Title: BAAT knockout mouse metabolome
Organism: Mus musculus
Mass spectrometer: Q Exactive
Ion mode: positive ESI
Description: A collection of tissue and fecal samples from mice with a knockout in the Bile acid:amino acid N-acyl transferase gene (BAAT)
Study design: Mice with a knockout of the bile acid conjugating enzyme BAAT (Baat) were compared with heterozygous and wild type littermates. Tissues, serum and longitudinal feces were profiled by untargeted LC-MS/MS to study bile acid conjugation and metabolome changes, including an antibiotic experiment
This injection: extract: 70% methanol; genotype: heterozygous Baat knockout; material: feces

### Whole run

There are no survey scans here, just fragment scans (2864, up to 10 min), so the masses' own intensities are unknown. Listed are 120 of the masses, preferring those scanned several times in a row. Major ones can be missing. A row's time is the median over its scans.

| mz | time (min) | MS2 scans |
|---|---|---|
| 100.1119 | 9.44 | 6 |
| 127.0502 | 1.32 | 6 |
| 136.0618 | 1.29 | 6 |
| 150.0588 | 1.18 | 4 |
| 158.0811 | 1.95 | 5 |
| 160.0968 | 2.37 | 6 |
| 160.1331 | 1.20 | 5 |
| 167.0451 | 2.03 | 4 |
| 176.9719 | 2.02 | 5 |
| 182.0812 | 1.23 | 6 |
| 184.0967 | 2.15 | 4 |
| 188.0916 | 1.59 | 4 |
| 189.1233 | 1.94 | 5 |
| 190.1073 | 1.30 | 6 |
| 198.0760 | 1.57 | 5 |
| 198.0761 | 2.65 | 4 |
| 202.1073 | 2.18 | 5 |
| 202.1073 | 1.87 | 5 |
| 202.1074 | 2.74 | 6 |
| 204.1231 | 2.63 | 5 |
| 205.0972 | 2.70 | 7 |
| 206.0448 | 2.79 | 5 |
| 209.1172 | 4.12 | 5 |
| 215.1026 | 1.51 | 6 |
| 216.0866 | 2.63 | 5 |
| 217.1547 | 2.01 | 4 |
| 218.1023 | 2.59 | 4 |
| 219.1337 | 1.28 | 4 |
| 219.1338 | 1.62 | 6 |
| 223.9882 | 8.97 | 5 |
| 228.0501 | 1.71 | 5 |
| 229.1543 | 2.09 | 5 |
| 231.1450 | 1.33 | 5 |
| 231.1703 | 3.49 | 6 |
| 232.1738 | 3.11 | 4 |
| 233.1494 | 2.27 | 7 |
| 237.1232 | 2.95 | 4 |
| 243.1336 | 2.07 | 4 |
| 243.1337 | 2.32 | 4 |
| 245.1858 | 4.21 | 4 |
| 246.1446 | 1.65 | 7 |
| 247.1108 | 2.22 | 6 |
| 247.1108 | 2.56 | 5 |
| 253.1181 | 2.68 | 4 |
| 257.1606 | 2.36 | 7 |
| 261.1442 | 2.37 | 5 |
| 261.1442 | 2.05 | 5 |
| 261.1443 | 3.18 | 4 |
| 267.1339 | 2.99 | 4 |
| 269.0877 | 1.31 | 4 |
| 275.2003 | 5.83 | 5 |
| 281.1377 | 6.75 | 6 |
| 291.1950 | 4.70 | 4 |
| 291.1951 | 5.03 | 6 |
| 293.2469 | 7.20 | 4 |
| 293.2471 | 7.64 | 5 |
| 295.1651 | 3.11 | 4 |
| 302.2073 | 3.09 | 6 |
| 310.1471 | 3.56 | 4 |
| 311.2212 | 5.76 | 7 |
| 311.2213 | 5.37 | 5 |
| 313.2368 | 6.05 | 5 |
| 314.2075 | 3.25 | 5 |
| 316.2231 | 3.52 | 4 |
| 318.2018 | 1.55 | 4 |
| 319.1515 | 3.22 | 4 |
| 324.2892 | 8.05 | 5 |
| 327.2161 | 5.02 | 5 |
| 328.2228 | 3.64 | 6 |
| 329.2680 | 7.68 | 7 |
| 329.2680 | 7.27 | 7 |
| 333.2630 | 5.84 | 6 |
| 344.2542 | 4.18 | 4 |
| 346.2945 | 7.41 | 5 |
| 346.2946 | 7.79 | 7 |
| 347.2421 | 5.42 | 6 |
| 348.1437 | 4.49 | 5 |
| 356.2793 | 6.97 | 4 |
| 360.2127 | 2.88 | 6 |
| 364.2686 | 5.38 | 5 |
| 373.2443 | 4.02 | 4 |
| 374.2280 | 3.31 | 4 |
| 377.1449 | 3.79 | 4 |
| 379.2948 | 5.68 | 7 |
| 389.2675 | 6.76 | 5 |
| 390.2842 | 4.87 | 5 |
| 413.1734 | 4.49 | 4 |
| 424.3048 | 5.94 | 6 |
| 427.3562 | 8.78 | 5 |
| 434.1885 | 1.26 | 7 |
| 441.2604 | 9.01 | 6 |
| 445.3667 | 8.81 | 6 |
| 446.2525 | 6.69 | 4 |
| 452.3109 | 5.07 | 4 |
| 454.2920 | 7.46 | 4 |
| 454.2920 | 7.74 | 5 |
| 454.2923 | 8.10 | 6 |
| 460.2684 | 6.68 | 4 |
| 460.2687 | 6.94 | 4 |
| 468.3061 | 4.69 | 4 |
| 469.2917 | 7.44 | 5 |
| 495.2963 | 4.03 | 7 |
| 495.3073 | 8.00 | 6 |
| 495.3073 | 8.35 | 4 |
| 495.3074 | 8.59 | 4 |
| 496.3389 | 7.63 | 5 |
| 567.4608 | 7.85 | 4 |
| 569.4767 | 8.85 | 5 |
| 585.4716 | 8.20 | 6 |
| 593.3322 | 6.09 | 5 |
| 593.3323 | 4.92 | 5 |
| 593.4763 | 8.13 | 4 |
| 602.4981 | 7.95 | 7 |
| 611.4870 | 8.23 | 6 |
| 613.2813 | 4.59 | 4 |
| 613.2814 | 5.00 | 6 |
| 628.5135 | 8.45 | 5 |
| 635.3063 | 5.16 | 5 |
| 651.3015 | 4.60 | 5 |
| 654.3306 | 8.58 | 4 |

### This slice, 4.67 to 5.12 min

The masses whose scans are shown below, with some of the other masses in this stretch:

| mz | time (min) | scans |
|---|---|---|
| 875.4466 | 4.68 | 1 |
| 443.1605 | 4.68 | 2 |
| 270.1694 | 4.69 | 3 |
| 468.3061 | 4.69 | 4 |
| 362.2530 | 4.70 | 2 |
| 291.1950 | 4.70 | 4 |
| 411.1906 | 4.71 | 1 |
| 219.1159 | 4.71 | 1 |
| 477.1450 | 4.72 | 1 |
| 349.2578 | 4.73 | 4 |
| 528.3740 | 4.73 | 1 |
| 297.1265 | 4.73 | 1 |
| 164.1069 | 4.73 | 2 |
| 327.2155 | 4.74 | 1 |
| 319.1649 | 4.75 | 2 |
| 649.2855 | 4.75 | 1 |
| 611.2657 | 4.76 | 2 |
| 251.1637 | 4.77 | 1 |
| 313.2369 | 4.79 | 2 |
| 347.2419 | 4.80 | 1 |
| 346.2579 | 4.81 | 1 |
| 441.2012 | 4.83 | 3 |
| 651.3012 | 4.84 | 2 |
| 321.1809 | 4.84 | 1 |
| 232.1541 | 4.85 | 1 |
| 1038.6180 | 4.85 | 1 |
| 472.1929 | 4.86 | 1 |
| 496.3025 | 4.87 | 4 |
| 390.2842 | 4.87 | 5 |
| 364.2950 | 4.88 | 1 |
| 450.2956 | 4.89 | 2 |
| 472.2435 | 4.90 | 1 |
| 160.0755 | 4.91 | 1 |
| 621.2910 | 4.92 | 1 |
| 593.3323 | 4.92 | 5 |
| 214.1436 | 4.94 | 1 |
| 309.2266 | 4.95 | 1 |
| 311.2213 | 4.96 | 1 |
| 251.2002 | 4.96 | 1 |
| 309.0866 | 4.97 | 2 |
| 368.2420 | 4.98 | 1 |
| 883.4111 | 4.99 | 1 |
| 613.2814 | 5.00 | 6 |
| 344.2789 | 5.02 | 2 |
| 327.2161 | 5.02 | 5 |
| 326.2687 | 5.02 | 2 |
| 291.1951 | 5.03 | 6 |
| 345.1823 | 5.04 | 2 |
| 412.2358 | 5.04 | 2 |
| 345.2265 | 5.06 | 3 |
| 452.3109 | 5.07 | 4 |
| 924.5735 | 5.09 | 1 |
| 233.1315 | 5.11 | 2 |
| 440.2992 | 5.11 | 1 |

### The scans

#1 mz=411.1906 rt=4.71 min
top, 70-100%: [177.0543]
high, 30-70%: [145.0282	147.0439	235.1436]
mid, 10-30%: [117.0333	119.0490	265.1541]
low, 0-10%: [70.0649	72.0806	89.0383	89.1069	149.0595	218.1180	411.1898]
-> Likely COc1cc(C=CC(=O)NCCCCNC(=O)C=Cc2ccc(O)cc2)ccc1O (C23H26N2O5, [M+H]+). (p = 0.73). Class: Cinnamic acids and derivatives.
Peak assignments:
70.0649 = C4H8N+
72.0806 = C4H10N+
89.0383 = C7H5+
89.1069 = C4H13N2+
117.0333 = C8H5O+
119.0490 = C8H7O+ from *C=Cc1ccc(O)cc1
145.0282 = C9H5O2+
147.0439 = C9H7O2+ coumaroyl acylium
149.0595 = C9H9O2+
177.0543 = C10H9O3+ feruloyl acylium
218.1180 = C13H16NO2+ from *CCCCNC(=O)C=Cc1ccc(O)cc1
235.1436 = C13H19N2O2+ from *NCCCCNC(=O)C=Cc1ccc(O)cc1
265.1541 = C14H21N2O3+
411.1898 = precursor
Ranked candidates for C23H26N2O5 [M+H]+:
COc1cc(C=CC(=O)NCCCCNC(=O)C=Cc2ccc(O)cc2)ccc1O (73%)
Coumaroyl feruloylputrescine, COc1cc(C=CC(=O)N(CCCCN)C(=O)C=Cc2ccc(O)cc2)ccc1O (4%)
something else (23%)

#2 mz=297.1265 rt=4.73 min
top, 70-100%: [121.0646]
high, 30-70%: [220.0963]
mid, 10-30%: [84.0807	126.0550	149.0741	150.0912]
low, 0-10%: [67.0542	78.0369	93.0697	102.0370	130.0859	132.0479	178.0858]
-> Ion C14H21N2O3S+, likely [M+H]+ of C14H20N2O3S; structure open. (p = 0.88).
Peak assignments:
67.0542 = C5H7+
78.0369 = C2H8NS+
84.0807 = C5H10N+
93.0697 = C7H9+
102.0370 = C4H8NS+
121.0646 = C8H9O+
126.0550 = C6H8NO2+
130.0859 = C6H12NO2+
132.0479 = C5H10NOS+
149.0741 = C5H13N2OS+
150.0912 = C9H12NO+
178.0858 = C10H12NO2+
220.0963 = C12H14NO3+ (loss of C2H7NS)

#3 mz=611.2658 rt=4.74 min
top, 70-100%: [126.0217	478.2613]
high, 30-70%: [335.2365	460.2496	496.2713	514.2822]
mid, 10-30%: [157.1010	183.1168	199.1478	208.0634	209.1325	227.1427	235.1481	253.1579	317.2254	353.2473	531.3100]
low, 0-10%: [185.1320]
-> Ion C26H47N2O10S2+, likely [M+NH4]+ of C26H43NO10S2; structure open. (p = 0.85).
Peak assignments:
126.0217 = C2H8NO3S+
157.1010 = C12H13+
183.1168 = C14H15+
185.1320 = C14H17+
199.1478 = C15H19+
208.0634 = C7H14NO4S+
227.1427 = C16H19O+
460.2496 = C23H40O7S+•
514.2822 = C26H44NO7S+ (loss of H3NO3S)
531.3100 = C26H47N2O7S+ (loss of SO3)
Ranked candidates for C26H43NO10S2 [M+NH4]+:
CC(CCC(=O)NCCS(=O)(=O)O)C1CCC2C3C(=O)CC4CC(OS(=O)(=O)O)CCC4(C)C3CC(O)C12C (in silico) (6%)
CC(CCC(=O)NCCS(=O)(=O)O)C1CCC2C3C(OS(=O)(=O)O)CC4CC(=O)CCC4(C)C3CC(O)C12C (in silico) (4%)
something else (90%)

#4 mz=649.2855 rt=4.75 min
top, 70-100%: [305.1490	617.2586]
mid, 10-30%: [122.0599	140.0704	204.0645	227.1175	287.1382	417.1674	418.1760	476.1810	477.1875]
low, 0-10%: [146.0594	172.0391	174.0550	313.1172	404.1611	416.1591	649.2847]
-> Tentative composition C34H41N4O9+. (p = 0.71).
Peak assignments:
122.0599 = C7H8NO+
140.0704 = C7H10NO2+
146.0594 = C9H8NO+
172.0391 = C10H6NO2+
174.0550 = C10H8NO2+
204.0645 = C11H10NO3+
227.1175 = C14H15N2O+
287.1382 = C16H19N2O3+
305.1490 = C16H21N2O4+
313.1172 = C17H17N2O4+
416.1591 = C24H22N3O4+
417.1674 = C24H23N3O4+•
418.1760 = C24H24N3O4+
476.1810 = C26H26N3O6+
477.1875 = C23H29N2O9+
617.2586 = C33H37N4O8+ (loss of CH4O)
649.2847 = precursor

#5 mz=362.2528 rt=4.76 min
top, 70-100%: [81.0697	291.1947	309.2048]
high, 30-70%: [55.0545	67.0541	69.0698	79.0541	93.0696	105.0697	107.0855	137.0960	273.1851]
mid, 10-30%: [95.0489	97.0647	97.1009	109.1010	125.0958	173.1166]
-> Ion C18H36NO6+, likely [M+NH4]+ of C18H32O6; structure open. (p = 0.99).
Peak assignments:
55.0545 = C4H7+
67.0541 = C5H7+
69.0698 = C5H9+
79.0541 = C6H7+
81.0697 = C6H9+
93.0696 = C7H9+
95.0489 = C6H7O+
97.0647 = C6H9O+
97.1009 = C7H13+
105.0697 = C8H9+
107.0855 = C8H11+
109.1010 = C8H13+
125.0958 = C8H13O+
137.0960 = C9H13O+
173.1166 = C9H17O3+
273.1851 = C18H25O2+
291.1947 = C18H27O3+
309.2048 = C18H29O4+ (loss of 2 H2O + NH3)
Ranked candidates for C18H32O6 [M+NH4]+:
delta14-10-PhytoF, CCC(O)C=CC1OC(C(O)CCCCCCCC(=O)O)CC1O (12%)
delta14-9-PhytoF, CCC(O)C=CC(O)C1CC(O)C(CCCCCCCC(=O)O)O1 (6%)
FA 18:2+4O, CCC(O)C1CC(O)C(C=CC(O)CCCCCCCC(=O)O)O1 (6%)
delta10-13-PhytoF, CCC1OC(C(O)C=CC(O)CCCCCCCC(=O)O)CC1O (5%)
something else (71%)

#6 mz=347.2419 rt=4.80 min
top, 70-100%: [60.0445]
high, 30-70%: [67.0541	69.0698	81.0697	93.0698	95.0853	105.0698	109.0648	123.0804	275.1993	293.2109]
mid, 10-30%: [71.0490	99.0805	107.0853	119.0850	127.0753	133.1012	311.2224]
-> Tentative composition C18H35O6+. (p = 0.76).
Peak assignments:
67.0541 = C5H7+
69.0698 = C5H9+
71.0490 = C4H7O+
81.0697 = C6H9+
93.0698 = C7H9+
95.0853 = C7H11+
99.0805 = C6H11O+
105.0698 = C8H9+
107.0853 = C8H11+
109.0648 = C7H9O+
119.0850 = C9H11+
123.0804 = C8H11O+
127.0753 = C7H11O2+
133.1012 = C10H13+
275.1993 = C18H27O2+
293.2109 = C18H29O3+ (loss of 3 H2O)
311.2224 = C18H31O4+ (loss of 2 H2O)

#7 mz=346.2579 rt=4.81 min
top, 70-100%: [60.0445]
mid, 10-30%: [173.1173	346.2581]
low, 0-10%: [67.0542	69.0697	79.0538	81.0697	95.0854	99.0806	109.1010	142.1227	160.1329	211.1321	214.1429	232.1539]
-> Tentative composition C18H36NO5+. A better scan would help confirm this. (p = 0.88).
Peak assignments:
60.0445 = C2H6NO+
67.0542 = C5H7+
69.0697 = C5H9+
79.0538 = C6H7+
81.0697 = C6H9+
95.0854 = C7H11+
99.0806 = C6H11O+
109.1010 = C8H13+
142.1227 = C8H16NO+
160.1329 = C8H18NO2+
173.1173 = C9H17O3+
214.1429 = C11H20NO3+
232.1539 = C11H22NO4+
346.2581 = precursor

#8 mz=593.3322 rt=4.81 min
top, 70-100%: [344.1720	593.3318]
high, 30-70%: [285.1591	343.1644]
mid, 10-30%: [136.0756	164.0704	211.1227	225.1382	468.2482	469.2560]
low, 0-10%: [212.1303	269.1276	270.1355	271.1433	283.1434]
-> Ion C33H45N4O6+, likely [M+H]+ of C33H44N4O6; structure open. (p = 0.74). Class: Tetrapyrroles and derivatives.
Peak assignments:
136.0756 = C8H10NO+
164.0704 = C9H10NO2+
211.1227 = C14H15N2+
225.1382 = C15H17N2+
269.1276 = C16H17N2O2+
271.1433 = C16H19N2O2+
283.1434 = C17H19N2O2+
285.1591 = C17H21N2O2+
343.1644 = C19H23N2O4+
344.1720 = C19H24N2O4+•
468.2482 = C26H34N3O5+
469.2560 = C26H35N3O5+•
593.3318 = precursor
Ranked candidates for C33H44N4O6 [M+H]+:
CCC1=C(C)C(CC2=NC(=Cc3[nH]c(CC4NC(=O)C(C)C4CC)c(C)c3CCC(=O)O)C(CCC(=O)O)=C2C)NC1=O (in silico) (17%)
something else (83%)

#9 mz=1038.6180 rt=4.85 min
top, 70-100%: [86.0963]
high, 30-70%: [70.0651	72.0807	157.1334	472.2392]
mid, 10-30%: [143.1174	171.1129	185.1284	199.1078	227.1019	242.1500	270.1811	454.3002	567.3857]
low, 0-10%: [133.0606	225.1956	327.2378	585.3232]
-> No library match. No confident formula. Low-mass fragments fit 171.1129 C8H15N2O2+, 157.1334 C8H17N2O+, 143.1174 C7H15N2O+, 86.0963 C5H12N+, 72.0807 C4H10N+, 70.0651 C4H8N+.

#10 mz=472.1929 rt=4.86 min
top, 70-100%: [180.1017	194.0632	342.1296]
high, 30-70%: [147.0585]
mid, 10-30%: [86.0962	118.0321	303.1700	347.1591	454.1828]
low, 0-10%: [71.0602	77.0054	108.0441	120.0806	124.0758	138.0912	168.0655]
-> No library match. Formula candidates: C21H34N3O5S2+, score 0.62. If right, neutral C21H33N3O5S2, [M+H]+. Assuming C21H34N3O5S2+: assigned ions: 454.1828 C21H32N3O4S2+, 347.1591 C18H23N2O5+, 342.1296 C15H24N3O2S2+, 303.1700 C17H23N2O3+, 194.0632 C10H12NOS+, 180.1017 C10H14NO2+, 168.0655 C8H10NO3+, 147.0585 C5H11N2OS+, 138.0912 C8H12NO+, 124.0758 C7H10NO+, 120.0806 C8H10N+, 118.0321 C4H8NOS+, 108.0441 C6H6NO+, 86.0962 C5H12N+, 77.0054 C2H5OS+, 71.0602 C3H7N2+. Precursor loses H2O to 454.1828.

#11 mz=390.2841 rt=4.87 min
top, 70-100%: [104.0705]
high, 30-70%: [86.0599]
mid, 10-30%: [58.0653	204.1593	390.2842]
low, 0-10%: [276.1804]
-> Tentative composition C20H40NO6+. A better scan would help confirm this. (p = 0.72).
Peak assignments:
58.0653 = C3H8N+
86.0599 = C4H8NO+
104.0705 = C4H10NO2+
204.1593 = C10H22NO3+
276.1804 = C13H26NO5+
390.2842 = precursor

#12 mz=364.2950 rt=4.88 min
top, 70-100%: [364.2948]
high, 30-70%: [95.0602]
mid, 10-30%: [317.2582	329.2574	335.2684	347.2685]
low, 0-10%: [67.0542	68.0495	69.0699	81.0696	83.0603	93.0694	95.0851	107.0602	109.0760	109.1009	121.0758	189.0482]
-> Ion formula C21H38N3O2+; adduct and structure open. (p = 0.97).
Peak assignments:
67.0542 = C5H7+
68.0495 = C4H6N+
69.0699 = C5H9+
81.0696 = C6H9+
83.0603 = C4H7N2+
93.0694 = C7H9+
95.0602 = C5H7N2+
95.0851 = C7H11+
107.0602 = C6H7N2+
109.0760 = C6H9N2+
109.1009 = C8H13+
121.0758 = C7H9N2+
317.2582 = C20H33N2O+ (loss of CH5NO)
329.2574 = C21H33N2O+ (loss of H2O + NH3)
335.2684 = C20H35N2O2+ (loss of CH3N)
347.2685 = C21H35N2O2+ (loss of NH3)
364.2948 = precursor

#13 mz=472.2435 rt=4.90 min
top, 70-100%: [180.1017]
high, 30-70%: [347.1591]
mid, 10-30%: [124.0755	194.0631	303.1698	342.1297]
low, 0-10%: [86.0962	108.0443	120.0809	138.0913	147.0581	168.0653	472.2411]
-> Tentative composition C25H34N3O6+. Another ion of the same compound would help confirm this. (p = 0.84).
Peak assignments:
86.0962 = C5H12N+
108.0443 = C6H6NO+
120.0809 = C8H10N+
124.0755 = C7H10NO+
138.0913 = C8H12NO+
168.0653 = C8H10NO3+
180.1017 = C10H14NO2+
303.1698 = C17H23N2O3+
347.1591 = C18H23N2O5+
472.2411 = precursor

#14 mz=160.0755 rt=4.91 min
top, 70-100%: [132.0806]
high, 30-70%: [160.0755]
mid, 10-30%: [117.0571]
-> Ion C10H10NO+, likely [M+H]+ of C10H9NO; structure open. (p = 0.93). Class: Indoles and derivatives.
Peak assignments:
117.0571 = C8H7N+•
132.0806 = C9H10N+ (loss of CO)
160.0755 = precursor
Ranked candidates for C10H9NO [M+H]+:
1-Methyl-1H-indole-3-carbaldehyde, Cn1cc(C=O)c2ccccc21 (24%)
1-methylindole-2-carbaldehyde, Cn1c(C=O)cc2ccccc21 (4%)
something else (72%)

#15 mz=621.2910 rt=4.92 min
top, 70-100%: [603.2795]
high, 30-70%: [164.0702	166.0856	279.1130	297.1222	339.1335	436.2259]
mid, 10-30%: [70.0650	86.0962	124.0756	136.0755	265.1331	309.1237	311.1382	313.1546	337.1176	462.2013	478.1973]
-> Tentative composition C33H41N4O8+. (p = 0.71).
Peak assignments:
70.0650 = C4H8N+
86.0962 = C5H12N+
124.0756 = C7H10NO+
136.0755 = C8H10NO+
164.0702 = C9H10NO2+
166.0856 = C9H12NO2+
265.1331 = C17H17N2O+
279.1130 = C17H15N2O2+
297.1222 = C17H17N2O3+
309.1237 = C18H17N2O3+
311.1382 = C18H19N2O3+
313.1546 = C18H21N2O3+
337.1176 = C19H17N2O4+
339.1335 = C19H19N2O4+
436.2259 = C30H30NO2+
462.2013 = C26H28N3O5+
478.1973 = C26H28N3O6+
603.2795 = C33H39N4O7+ (loss of H2O)

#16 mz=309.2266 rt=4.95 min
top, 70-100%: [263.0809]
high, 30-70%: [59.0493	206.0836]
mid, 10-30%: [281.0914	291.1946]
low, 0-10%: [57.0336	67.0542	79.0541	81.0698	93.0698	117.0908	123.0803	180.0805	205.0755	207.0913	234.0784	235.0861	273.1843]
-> Tentative composition C15H33O6+. Some main peaks are unassigned, so the spectrum may be mixed.

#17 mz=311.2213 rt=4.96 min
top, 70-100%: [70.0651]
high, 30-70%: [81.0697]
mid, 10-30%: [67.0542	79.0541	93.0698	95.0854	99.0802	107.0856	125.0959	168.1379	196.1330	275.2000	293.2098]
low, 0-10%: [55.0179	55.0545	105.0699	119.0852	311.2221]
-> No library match. No confident formula. Precursor loses H2O to 293.2098, 2 H2O to 275.2000. Low-mass fragments fit 125.0959 C8H13O+, 119.0852 C9H11+, 107.0856 C8H11+, 105.0699 C8H9+, 99.0802 C6H11O+, 95.0854 C7H11+, 93.0698 C7H9+, 81.0697 C6H9+, 79.0541 C6H7+, 70.0651 C4H8N+, 67.0542 C5H7+, 55.0545 C4H7+, 55.0179 C3H3O+.

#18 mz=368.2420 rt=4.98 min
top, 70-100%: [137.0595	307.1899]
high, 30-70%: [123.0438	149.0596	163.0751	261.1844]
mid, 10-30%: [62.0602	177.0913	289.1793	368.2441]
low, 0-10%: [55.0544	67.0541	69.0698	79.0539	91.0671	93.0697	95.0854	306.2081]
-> Tentative composition C20H34NO5+. (p = 0.59).
Peak assignments:
55.0544 = C4H7+
62.0602 = C2H8NO+
67.0541 = C5H7+
69.0698 = C5H9+
79.0539 = C6H7+
93.0697 = C7H9+
95.0854 = C7H11+
123.0438 = C7H7O2+
137.0595 = C8H9O2+
149.0596 = C9H9O2+
163.0751 = C10H11O2+
177.0913 = C11H13O2+
261.1844 = C17H25O2+
289.1793 = C18H25O3+
307.1899 = C18H27O4+ (loss of C2H7NO)
368.2441 = precursor
Ranked candidates for C20H33NO5 [M+H]+:
CC(O)CCCCCCCCCc1cc(O)cc(O)c1C(=O)NCCO (in silico) (11%)
something else (89%)

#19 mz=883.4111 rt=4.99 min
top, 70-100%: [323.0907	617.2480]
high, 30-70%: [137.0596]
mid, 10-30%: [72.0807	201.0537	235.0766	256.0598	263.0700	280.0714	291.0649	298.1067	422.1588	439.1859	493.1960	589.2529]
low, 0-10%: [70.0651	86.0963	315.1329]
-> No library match. No confident formula. Low-mass fragments fit 86.0963 C5H12N+, 72.0807 C4H10N+, 70.0651 C4H8N+.

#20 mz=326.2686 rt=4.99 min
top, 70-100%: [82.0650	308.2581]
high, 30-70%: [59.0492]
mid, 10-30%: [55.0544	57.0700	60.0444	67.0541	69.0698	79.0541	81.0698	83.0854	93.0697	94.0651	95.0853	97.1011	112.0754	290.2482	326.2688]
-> A weak lead: SPB 19:3;O3, C19H35NO3, [M+H]+. (p = 0.75).
Peak assignments:
55.0544 = C4H7+
57.0700 = C4H9+
59.0492 = C3H7O+
60.0444 = C2H6NO+
67.0541 = C5H7+
69.0698 = C5H9+
79.0541 = C6H7+
81.0698 = C6H9+
82.0650 = C5H8N+
83.0854 = C6H11+
93.0697 = C7H9+
94.0651 = C6H8N+
95.0853 = C7H11+
97.1011 = C7H13+
112.0754 = C6H10NO+
290.2482 = C19H32NO+ (loss of 2 H2O)
308.2581 = C19H34NO2+ (loss of H2O)
326.2688 = precursor

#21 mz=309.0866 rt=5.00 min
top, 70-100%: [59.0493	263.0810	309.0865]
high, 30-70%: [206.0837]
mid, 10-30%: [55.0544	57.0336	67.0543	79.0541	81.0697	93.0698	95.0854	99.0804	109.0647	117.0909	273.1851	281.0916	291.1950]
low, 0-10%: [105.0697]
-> Likely Flazin, O=C(O)c1cc2c([nH]c3ccccc32)c(-c2ccc(CO)o2)n1 (C17H12N2O4, [M+H]+).

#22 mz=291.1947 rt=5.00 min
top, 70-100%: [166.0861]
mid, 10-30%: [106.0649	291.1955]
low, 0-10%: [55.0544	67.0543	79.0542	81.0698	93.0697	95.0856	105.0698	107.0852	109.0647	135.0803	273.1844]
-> Ion formula C18H27O3+; adduct and structure open. Some main peaks are unassigned, so the spectrum may be mixed.

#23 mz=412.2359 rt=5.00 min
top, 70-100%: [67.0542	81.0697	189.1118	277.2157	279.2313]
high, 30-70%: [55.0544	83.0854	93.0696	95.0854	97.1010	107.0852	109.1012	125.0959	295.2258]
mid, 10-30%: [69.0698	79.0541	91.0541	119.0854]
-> Ion C18H38NO7S+, likely [M+NH4]+ of C18H34O7S; structure open. (p = 0.85).
Peak assignments:
55.0544 = C4H7+
67.0542 = C5H7+
69.0698 = C5H9+
79.0541 = C6H7+
81.0697 = C6H9+
83.0854 = C6H11+
91.0541 = C7H7+
93.0696 = C7H9+
95.0854 = C7H11+
97.1010 = C7H13+
107.0852 = C8H11+
109.1012 = C8H13+
119.0854 = C9H11+
125.0959 = C8H13O+
189.1118 = C9H17O4+

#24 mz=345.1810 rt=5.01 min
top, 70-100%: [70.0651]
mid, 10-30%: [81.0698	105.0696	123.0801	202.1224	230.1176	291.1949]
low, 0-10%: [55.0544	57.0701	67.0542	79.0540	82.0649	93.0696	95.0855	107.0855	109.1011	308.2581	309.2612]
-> Ion C19H25N2O4+, likely [M+H]+ of C19H24N2O4; structure open. (p = 0.90).
Peak assignments:
55.0544 = C4H7+
57.0701 = C4H9+
67.0542 = C5H7+
70.0651 = C4H8N+
79.0540 = C6H7+
81.0698 = C6H9+
82.0649 = C5H8N+
93.0696 = C7H9+
95.0855 = C7H11+
105.0696 = C8H9+
107.0855 = C8H11+
109.1011 = C8H13+
123.0801 = C8H11O+
202.1224 = C13H16NO+
230.1176 = C14H16NO2+
Ranked candidates for C19H24N2O4 [M+H]+:
O=C(O)C1CCCN1C(=O)C1CCCN1C(=O)CCc1ccccc1 (in silico) (15%)
something else (85%)

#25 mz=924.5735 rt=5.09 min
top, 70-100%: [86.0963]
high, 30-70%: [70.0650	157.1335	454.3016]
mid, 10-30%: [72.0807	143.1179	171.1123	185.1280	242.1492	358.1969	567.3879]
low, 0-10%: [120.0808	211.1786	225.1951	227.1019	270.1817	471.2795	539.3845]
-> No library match. No confident formula. Low-mass fragments fit 171.1123 C8H15N2O2+, 157.1335 C8H17N2O+, 143.1179 C7H15N2O+, 120.0808 C8H10N+, 86.0963 C5H12N+, 72.0807 C4H10N+, 70.0650 C4H8N+.

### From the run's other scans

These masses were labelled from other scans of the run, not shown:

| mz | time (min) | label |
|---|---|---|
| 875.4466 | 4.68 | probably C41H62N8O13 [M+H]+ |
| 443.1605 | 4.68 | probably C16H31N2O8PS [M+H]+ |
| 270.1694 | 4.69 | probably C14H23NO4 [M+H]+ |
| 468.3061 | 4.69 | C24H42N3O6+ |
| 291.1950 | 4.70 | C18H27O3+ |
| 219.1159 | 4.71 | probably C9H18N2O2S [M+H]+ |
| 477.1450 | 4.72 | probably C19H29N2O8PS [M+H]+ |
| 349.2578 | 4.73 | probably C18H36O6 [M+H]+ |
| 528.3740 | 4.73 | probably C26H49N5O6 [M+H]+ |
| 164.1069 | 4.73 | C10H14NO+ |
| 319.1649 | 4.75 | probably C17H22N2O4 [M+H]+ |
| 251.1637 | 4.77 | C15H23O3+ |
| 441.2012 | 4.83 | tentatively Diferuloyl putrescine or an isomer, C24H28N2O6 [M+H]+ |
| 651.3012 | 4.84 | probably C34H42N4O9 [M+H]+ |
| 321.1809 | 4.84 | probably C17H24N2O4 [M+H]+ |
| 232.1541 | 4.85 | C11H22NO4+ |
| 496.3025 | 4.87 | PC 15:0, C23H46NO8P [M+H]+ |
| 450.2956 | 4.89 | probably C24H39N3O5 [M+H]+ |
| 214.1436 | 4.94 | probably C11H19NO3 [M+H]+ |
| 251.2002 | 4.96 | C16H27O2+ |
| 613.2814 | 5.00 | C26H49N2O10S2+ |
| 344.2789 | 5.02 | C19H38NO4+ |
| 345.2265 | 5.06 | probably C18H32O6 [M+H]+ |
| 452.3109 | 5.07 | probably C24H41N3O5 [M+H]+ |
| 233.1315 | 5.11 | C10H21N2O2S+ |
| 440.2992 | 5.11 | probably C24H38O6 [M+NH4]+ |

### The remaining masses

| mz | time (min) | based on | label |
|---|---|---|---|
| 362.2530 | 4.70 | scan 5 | probably C18H32O6 [M+NH4]+ |
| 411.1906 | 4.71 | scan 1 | likely COc1cc(C=CC(=O)NCCCCNC(=O)C=Cc2ccc(O)cc2)ccc1O, C23H26N2O5 [M+H]+ |
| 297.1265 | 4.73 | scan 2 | probably C14H20N2O3S [M+H]+ |
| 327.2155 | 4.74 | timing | probably [M+H-H2O]+ of the molecule that gives 362.2530 (C18H32O6) |
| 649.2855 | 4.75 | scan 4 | tentatively C34H41N4O9+ |
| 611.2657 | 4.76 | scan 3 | probably C26H43NO10S2 [M+NH4]+ |
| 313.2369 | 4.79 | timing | probably [M+H-2H2O]+ of the molecule that gives 349.2578 (C18H36O6) |
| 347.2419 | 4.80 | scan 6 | tentatively C18H35O6+ |
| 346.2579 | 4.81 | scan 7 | tentatively C18H36NO5+ |
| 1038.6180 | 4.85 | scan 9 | no label |
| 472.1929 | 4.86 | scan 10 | no label |
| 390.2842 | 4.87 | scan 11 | tentatively C20H40NO6+ |
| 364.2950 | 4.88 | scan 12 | C21H38N3O2+ |
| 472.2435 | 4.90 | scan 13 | tentatively C25H34N3O6+ |
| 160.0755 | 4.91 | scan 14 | probably C10H9NO [M+H]+ |
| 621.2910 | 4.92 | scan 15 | tentatively C33H41N4O8+ |
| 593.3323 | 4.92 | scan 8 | probably C33H44N4O6 [M+H]+ |
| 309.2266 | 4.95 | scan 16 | tentatively C15H33O6+ (the spectrum may be mixed) |
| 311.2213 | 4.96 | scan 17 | no label |
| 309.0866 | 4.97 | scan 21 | likely Flazin, C17H12N2O4 [M+H]+ |
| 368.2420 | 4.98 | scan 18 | tentatively C20H34NO5+ |
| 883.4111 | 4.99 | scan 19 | no label |
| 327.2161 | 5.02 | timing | probably [M+H-H2O]+ of the molecule that gives 345.2265 (C18H32O6) |
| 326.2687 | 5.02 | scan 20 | tentatively SPB 19:3;O3, C19H35NO3 [M+H]+ |
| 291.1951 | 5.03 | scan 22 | probably C18H27O3+ (the spectrum may be mixed) |
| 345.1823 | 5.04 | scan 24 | probably C19H24N2O4 [M+H]+ |
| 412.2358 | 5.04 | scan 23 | probably C18H34O7S [M+NH4]+ |
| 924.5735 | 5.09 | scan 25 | no label |

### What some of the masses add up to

- At 4.70 min, 2 masses probably come from one molecule, C18H32O6: 362.2530 [M+NH4]+ and 327.2155 [M+H-H2O]+.
- At 4.73 min, 2 masses probably come from one molecule, C18H36O6: 349.2578 [M+H]+ and 313.2369 [M+H-2H2O]+.
- At 5.06 min, 2 masses probably come from one molecule, C18H32O6: 345.2265 [M+H]+ and 327.2161 [M+H-H2O]+.